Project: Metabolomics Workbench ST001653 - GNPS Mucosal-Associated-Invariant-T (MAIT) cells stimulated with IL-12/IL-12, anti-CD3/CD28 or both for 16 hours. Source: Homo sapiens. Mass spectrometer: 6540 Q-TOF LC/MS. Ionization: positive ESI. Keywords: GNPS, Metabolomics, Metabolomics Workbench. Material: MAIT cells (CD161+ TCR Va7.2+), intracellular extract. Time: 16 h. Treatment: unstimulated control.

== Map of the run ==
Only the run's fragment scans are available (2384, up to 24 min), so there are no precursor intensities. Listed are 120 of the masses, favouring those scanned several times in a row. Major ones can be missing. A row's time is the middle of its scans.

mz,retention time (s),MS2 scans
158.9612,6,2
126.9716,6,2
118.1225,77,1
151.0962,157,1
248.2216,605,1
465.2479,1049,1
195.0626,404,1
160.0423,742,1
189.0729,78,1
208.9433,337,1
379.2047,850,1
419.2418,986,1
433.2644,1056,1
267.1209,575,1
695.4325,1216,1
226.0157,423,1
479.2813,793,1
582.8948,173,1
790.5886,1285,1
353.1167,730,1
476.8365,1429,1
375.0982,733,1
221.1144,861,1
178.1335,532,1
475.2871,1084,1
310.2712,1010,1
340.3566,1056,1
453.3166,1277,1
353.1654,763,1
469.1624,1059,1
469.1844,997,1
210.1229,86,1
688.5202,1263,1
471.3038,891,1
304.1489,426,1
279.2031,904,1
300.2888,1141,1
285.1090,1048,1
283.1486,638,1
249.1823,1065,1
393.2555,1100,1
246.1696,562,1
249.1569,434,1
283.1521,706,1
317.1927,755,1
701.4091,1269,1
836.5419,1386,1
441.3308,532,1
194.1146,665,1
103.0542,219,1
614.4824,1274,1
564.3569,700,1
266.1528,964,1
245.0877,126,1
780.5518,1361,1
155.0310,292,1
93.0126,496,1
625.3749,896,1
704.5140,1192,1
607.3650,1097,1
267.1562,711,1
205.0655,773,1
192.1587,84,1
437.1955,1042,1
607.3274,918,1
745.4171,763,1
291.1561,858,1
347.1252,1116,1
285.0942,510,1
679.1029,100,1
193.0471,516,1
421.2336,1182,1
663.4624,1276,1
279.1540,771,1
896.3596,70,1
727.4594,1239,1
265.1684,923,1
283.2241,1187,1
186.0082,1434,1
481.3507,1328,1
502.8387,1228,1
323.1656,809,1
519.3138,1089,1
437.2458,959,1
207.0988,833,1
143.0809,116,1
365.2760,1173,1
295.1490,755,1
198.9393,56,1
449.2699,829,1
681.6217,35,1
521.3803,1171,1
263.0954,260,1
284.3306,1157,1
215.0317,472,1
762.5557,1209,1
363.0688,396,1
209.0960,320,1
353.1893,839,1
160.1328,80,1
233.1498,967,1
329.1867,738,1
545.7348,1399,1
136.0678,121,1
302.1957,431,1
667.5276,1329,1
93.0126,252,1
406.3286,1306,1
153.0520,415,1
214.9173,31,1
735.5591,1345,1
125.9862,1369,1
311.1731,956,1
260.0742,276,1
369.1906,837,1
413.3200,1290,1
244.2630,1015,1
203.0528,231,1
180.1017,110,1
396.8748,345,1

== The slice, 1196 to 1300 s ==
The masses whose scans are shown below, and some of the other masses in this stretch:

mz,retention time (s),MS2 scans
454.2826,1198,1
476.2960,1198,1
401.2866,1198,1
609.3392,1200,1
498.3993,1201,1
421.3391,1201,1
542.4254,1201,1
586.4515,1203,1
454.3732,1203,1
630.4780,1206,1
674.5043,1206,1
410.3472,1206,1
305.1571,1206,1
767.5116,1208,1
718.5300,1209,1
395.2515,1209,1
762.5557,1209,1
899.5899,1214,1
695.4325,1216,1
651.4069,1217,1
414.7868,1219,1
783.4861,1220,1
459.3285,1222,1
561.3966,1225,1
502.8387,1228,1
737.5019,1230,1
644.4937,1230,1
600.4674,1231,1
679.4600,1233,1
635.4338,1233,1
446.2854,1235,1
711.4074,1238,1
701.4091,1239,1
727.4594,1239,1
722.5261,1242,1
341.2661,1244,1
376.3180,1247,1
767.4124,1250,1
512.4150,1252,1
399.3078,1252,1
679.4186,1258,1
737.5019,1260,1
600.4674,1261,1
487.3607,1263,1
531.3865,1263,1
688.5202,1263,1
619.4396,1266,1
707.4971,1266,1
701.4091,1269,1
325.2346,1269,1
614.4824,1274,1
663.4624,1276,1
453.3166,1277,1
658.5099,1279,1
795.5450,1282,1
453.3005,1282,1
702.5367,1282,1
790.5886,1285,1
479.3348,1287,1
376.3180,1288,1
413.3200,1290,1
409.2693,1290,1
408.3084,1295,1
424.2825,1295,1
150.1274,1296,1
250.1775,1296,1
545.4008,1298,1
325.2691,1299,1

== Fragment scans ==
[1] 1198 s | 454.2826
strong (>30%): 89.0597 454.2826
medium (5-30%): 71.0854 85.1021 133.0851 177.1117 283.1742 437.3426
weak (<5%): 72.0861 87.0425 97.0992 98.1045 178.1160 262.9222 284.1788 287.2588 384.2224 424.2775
By mass alone: 89.0597 C4H9O2+, 71.0854 C5H11+. Formula: undetermined. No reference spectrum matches.

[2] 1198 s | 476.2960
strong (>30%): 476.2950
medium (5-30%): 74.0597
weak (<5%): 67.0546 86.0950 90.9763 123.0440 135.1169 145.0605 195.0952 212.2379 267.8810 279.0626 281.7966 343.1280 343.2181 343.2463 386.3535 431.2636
By mass alone: 145.0605 C5H9N2O3+, 135.1169 C10H15+, 123.0440 C7H7O2+, 74.0597 C3H8NO+, 67.0546 C5H7+. Formula: undetermined. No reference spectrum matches.

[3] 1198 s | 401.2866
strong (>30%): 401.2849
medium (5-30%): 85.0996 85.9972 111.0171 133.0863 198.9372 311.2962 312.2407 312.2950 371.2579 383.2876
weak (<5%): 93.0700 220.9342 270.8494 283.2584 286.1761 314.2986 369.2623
By mass alone: 133.0863 C6H13O3+, 93.0700 C7H9+. Formula: undetermined. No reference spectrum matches.

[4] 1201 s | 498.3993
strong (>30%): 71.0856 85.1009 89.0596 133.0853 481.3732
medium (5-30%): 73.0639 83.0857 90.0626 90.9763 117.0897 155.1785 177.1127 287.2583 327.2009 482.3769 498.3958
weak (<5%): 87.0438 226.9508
Mass differences fit NH3 to 481.3732. [M+NH4]+ of C25H52O8; a weak lead is CCCCCCCCCCCOCCOCCOCCOCCOCCOCCOCCO or something close to it. Likely class: Organooxygen compounds.

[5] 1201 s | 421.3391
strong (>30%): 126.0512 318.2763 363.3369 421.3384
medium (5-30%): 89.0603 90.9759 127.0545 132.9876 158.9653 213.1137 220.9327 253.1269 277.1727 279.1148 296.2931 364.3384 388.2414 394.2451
Best ion formula, uncertain: C23H46N2NaO3+. A better scan would help confirm this.

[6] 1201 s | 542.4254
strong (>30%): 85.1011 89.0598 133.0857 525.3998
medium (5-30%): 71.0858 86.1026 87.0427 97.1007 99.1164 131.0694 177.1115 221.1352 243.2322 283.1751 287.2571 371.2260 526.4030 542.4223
Mass differences fit NH3 to 525.3998. [M+NH4]+ of C27H56O9; a weak lead is CCCCCCCCCCCOCCOCCOCCOCCOCCOCCOCCOCCO or something close to it. Likely class: Organooxygen compounds.

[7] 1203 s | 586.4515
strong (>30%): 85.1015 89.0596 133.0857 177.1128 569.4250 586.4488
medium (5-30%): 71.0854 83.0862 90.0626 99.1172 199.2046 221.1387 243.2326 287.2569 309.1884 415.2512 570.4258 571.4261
Mass differences fit NH3 to 569.4250. [M+NH4]+ of C29H60O10; a weak lead is CCCCCCCCCCCOCCOCCOCCOCCOCCOCCOCCOCCOCCO or something close to it. Likely class: Organooxygen compounds.

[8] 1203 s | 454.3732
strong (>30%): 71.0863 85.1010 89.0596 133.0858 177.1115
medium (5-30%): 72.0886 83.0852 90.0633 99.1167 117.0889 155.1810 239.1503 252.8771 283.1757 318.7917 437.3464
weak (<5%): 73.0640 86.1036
Mass differences fit NH3 to 437.3464. [M+NH4]+ of C23H48O7; a weak lead is CCCCCCCCCCCOCCOCCOCCOCCOCCOCCO or something close to it. Likely class: Organooxygen compounds.

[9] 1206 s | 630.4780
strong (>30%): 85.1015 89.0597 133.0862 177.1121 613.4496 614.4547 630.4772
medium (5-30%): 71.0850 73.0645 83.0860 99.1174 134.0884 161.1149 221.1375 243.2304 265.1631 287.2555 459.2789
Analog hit: Polidocanol | CCCCCCCCCCCCOCCOCCOCCOCCOCCOCCOCCOCCOCCO | [M+NH4]+ | delta +30.0106 | +CH2O. Likely C31H64O11, observed as [M+NH4]+. The link is tentative.

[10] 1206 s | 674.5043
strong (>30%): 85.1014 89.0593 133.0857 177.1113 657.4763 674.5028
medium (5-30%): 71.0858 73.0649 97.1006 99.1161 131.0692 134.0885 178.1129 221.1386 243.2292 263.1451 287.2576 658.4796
Mass differences fit NH3 to 657.4763. [M+NH4]+ of C33H68O12; a weak lead is CCCCCCCCCCCOCCOCCOCCOCCOCCOCCOCCOCCOCCOCCOCCO or something close to it. Likely class: Organooxygen compounds.

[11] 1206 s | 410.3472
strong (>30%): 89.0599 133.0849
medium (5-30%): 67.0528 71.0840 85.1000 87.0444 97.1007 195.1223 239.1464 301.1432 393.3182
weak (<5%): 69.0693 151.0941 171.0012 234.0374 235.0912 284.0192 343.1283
[M+NH4]+ of C21H44O6; a weak lead is 2-[2-[2-[2-(2-undecoxyethoxy)ethoxy]ethoxy]ethoxy]ethanol, CCCCCCCCCCCOCCOCCOCCOCCOCCO or something close to it. Likely class: Organooxygen compounds. A better scan would help confirm this.

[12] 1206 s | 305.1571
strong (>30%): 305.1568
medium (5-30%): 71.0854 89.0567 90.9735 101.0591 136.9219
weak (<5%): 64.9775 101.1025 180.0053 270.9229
Best ion formula, uncertain: C12H26NaO7+. This spectrum alone may not be enough to confirm it.

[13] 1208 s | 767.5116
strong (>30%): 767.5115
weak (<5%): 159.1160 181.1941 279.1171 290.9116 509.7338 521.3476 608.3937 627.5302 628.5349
Best ion formula, uncertain: C37H76NaO14+. This ion alone may not settle the call.

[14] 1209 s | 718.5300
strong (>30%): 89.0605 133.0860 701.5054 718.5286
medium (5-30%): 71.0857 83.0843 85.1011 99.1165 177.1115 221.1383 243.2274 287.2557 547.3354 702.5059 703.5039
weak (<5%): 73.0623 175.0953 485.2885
Mass differences fit NH3 to 701.5054. [M+NH4]+ of C35H72O13; a weak lead is CCCCCCCCCCCOCCOCCOCCOCCOCCOCCOCCOCCOCCOCCOCCOCCO or something close to it. Likely class: Organooxygen compounds.
Chance of each structure for C35H72O13 [M+NH4]+: 0.43 CCCCCCCCCCCOCCOCCOCCOCCOCCOCCOCCOCCOCCOCCOCCOCCO; 0.57 other

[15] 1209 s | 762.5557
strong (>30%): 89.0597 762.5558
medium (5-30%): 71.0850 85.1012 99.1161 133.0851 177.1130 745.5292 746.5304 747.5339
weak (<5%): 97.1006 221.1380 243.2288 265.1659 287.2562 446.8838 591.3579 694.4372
Mass differences fit NH3 to 745.5292. [M+NH4]+ of C37H76O14; probably CCCCCCCCCCCOCCOCCOCCOCCOCCOCCOCCOCCOCCOCCOCCOCCOCCO or a near isomer.

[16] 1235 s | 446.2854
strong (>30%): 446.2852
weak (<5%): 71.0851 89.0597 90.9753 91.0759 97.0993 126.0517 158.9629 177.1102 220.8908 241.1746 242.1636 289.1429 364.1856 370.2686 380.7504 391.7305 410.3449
By mass alone: 91.0759 C4H11O2+, 89.0597 C4H9O2+, 71.0851 C5H11+. Formula: undetermined. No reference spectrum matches.

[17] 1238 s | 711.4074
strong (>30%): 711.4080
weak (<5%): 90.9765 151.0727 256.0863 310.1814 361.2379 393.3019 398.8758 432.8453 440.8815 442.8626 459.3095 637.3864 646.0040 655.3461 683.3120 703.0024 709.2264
Mass differences fit C4H8 to 655.3461. Best ion formula, uncertain: C39H60NaO10+.

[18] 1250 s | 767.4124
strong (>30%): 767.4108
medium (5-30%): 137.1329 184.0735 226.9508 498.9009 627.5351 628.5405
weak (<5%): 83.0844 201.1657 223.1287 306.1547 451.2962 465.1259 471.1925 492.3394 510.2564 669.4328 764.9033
Mass differences fit H3PO4 to 669.4328. By mass alone: 137.1329 C10H17+. Formula: undetermined. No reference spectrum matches.

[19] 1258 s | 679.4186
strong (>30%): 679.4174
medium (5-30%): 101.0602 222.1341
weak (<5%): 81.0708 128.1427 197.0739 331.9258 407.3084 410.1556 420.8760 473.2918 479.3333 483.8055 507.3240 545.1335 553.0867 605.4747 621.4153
By mass alone: 128.1427 C8H18N+, 101.0602 C5H9O2+. Formula: undetermined. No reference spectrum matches.

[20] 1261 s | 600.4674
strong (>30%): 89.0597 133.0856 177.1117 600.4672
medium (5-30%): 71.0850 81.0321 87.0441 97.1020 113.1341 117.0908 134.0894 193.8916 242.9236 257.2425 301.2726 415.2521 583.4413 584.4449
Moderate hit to Polidocanol, CCCCCCCCCCCCOCCOCCOCCOCCOCCOCCOCCOCCOCCO; C30H62O10 as [M+NH4]+. The formula is firmer than the structure. Branching and double-bond position are not determined by this spectrum. Class: Organooxygen compounds.

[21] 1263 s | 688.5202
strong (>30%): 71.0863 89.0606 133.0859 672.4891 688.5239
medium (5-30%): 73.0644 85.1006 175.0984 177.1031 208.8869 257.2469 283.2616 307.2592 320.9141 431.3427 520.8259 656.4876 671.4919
The ion is C34H74NO12+. Likely class: Organooxygen compounds.

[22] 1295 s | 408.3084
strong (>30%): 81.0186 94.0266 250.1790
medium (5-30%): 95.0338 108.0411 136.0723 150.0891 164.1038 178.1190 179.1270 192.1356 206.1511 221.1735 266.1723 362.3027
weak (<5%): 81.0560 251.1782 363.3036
Candidate ion formulas, none certain: C24H42NO4+ 0.41. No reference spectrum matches.

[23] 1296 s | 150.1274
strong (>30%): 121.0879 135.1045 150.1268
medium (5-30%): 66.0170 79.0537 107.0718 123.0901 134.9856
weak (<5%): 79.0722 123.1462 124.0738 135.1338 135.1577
The ion is C10H16N+. A better scan would help confirm this.

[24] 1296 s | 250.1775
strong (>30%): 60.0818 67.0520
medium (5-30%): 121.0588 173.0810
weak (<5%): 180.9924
The ion is C13H25NNaO2+. This ion alone may not settle the call.

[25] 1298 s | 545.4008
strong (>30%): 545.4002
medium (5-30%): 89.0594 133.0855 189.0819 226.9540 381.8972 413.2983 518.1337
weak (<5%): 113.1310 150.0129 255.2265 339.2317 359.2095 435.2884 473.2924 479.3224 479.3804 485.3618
Best ion formula, uncertain: C28H58NaO8+. This ion alone may not settle the call.

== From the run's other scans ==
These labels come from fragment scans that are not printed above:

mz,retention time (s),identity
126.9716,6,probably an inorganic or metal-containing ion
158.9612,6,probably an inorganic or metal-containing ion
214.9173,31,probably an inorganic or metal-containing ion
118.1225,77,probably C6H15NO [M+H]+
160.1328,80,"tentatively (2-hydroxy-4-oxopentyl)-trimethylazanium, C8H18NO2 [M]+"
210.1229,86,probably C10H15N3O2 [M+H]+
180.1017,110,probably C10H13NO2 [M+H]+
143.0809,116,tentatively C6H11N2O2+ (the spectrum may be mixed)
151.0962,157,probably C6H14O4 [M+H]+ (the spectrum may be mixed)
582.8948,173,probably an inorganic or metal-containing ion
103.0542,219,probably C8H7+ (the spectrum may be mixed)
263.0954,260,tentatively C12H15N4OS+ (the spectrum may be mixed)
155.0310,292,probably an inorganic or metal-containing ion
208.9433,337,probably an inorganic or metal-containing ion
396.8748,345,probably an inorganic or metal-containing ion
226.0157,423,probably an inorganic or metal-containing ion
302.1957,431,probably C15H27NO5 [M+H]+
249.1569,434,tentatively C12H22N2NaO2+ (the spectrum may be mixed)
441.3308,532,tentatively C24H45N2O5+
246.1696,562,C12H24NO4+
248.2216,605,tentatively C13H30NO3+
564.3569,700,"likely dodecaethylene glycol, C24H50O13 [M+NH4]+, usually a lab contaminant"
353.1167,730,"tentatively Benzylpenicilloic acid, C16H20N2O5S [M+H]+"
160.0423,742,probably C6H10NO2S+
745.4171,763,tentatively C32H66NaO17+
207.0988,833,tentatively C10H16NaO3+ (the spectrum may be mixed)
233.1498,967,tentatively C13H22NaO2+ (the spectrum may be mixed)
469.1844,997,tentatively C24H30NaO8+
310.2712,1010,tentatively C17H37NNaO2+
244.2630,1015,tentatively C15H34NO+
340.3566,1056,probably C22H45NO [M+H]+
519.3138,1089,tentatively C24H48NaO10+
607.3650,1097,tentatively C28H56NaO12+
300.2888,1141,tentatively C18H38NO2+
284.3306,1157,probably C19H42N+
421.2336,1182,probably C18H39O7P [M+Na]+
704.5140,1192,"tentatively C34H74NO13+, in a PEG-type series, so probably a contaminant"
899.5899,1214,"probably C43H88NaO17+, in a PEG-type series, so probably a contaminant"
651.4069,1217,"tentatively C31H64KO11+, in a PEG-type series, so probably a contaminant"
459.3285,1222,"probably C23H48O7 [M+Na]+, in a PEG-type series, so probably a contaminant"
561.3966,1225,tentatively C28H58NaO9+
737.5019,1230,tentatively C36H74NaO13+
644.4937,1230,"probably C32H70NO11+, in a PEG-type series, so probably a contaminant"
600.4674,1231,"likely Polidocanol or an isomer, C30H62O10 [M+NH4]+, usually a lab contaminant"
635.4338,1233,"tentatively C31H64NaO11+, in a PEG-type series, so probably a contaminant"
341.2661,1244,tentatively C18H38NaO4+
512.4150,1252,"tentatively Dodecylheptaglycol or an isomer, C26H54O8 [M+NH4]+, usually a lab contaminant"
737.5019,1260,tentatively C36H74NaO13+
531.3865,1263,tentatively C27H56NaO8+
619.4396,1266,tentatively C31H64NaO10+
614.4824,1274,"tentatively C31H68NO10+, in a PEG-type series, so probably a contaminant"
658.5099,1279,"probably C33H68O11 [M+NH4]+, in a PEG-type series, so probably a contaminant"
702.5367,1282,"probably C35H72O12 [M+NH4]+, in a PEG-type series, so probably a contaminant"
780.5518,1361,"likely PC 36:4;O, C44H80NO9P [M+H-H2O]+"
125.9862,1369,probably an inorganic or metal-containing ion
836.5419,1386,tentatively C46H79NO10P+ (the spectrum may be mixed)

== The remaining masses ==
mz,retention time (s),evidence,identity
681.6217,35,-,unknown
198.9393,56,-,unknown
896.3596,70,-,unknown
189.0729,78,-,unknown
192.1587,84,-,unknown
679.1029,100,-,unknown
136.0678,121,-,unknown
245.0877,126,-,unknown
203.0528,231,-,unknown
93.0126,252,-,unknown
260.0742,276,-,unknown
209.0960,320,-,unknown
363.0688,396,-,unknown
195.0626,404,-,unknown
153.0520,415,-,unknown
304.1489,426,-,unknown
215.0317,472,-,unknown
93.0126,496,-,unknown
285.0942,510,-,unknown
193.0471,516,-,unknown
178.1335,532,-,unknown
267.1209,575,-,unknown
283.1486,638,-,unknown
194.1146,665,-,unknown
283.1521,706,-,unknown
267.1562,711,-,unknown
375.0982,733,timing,probably [M+Na]+ of the molecule that gives 353.1167 (tentatively Benzylpenicilloic acid)
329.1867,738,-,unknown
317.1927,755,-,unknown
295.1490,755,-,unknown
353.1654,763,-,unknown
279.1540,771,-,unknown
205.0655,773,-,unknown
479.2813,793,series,"probably a PEG-type polymer or detergent, one of a series 44.026 Da apart in neutral mass"
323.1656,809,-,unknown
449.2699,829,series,"probably a PEG-type polymer or detergent, one of a series 44.026 Da apart in neutral mass"
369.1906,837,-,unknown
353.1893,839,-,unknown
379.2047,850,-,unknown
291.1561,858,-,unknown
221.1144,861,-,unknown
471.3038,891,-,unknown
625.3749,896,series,"probably a PEG-type polymer or detergent, one of a series 44.026 Da apart in neutral mass"
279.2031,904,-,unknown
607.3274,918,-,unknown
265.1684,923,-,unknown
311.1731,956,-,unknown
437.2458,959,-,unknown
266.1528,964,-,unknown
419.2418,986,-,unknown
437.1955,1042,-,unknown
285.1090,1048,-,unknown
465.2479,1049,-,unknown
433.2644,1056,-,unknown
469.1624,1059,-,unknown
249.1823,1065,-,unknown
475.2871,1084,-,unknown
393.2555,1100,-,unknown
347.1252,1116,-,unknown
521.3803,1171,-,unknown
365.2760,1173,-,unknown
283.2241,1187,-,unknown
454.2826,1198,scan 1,unknown
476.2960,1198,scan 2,unknown
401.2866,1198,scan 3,unknown
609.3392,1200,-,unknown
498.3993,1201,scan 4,"tentatively CCCCCCCCCCCOCCOCCOCCOCCOCCOCCOCCO or an isomer, C25H52O8 [M+NH4]+, usually a lab contaminant"
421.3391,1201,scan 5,tentatively C23H46N2NaO3+
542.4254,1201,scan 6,"tentatively CCCCCCCCCCCOCCOCCOCCOCCOCCOCCOCCOCCO or an isomer, C27H56O9 [M+NH4]+, usually a lab contaminant"
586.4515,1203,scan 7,"tentatively CCCCCCCCCCCOCCOCCOCCOCCOCCOCCOCCOCCOCCO or an isomer, C29H60O10 [M+NH4]+, usually a lab contaminant"
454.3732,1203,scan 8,"tentatively CCCCCCCCCCCOCCOCCOCCOCCOCCOCCO or an isomer, C23H48O7 [M+NH4]+, usually a lab contaminant"
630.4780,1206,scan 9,"probably C31H64O11 [M+NH4]+, in a PEG-type series, so probably a contaminant"
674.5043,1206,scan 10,"tentatively CCCCCCCCCCCOCCOCCOCCOCCOCCOCCOCCOCCOCCOCCOCCO or an isomer, C33H68O12 [M+NH4]+, usually a lab contaminant"
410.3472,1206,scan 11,"tentatively 2-[2-[2-[2-(2-undecoxyethoxy)ethoxy]ethoxy]ethoxy]ethanol or an isomer, C21H44O6 [M+NH4]+, usually a lab contaminant"
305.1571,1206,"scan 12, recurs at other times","tentatively C12H26NaO7+ (perhaps background, or a peak's tail)"
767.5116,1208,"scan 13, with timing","probably [M+Na]+ of the molecule that gives 762.5557 (C37H76O14), usually a lab contaminant"
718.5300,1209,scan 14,"tentatively CCCCCCCCCCCOCCOCCOCCOCCOCCOCCOCCOCCOCCOCCOCCOCCO or an isomer, C35H72O13 [M+NH4]+, usually a lab contaminant"
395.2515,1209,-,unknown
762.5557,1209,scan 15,"likely CCCCCCCCCCCOCCOCCOCCOCCOCCOCCOCCOCCOCCOCCOCCOCCOCCO or an isomer, C37H76O14 [M+NH4]+, usually a lab contaminant"
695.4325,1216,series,"probably a PEG-type polymer or detergent, one of a series 44.026 Da apart in neutral mass"
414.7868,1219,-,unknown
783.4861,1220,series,"probably a PEG-type polymer or detergent, one of a series 44.026 Da apart in neutral mass"
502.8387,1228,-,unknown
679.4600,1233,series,"probably a PEG-type polymer or detergent, one of a series 44.026 Da apart in neutral mass"
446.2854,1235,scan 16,unknown
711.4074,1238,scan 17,tentatively C39H60NaO10+
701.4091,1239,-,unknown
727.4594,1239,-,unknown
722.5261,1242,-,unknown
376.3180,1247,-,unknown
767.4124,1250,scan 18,unknown
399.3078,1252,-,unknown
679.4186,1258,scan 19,unknown
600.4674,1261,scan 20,"tentatively Polidocanol or an isomer, C30H62O10 [M+NH4]+, usually a lab contaminant"
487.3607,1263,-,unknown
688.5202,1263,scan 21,"C34H74NO12+, in a PEG-type series, so probably a contaminant"
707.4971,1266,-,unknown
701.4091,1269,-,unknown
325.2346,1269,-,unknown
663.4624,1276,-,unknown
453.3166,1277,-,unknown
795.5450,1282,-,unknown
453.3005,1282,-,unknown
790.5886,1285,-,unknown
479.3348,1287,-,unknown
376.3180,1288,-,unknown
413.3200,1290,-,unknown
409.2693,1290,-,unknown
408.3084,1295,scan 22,unknown
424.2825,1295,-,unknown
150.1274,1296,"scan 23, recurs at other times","probably C10H16N+ (perhaps background, or a peak's tail)"
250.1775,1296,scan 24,probably C13H25NNaO2+
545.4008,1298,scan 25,tentatively C28H58NaO8+
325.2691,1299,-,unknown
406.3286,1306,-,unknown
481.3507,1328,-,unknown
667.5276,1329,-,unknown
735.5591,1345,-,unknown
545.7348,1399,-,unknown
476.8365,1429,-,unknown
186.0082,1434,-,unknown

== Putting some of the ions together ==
- At 730 s, 2 masses probably come from one molecule, tentatively Benzylpenicilloic acid (C16H20N2O5S): 353.1167 [M+H]+ and 375.0982 [M+Na]+.
- At 1209 s, 2 masses probably come from one molecule, likely CCCCCCCCCCCOCCOCCOCCOCCOCCOCCOCCOCCOCCOCCOCCOCCOCCO or an isomer (C37H76O14), usually a lab contaminant: 762.5557 [M+NH4]+ and 767.5116 [M+Na]+.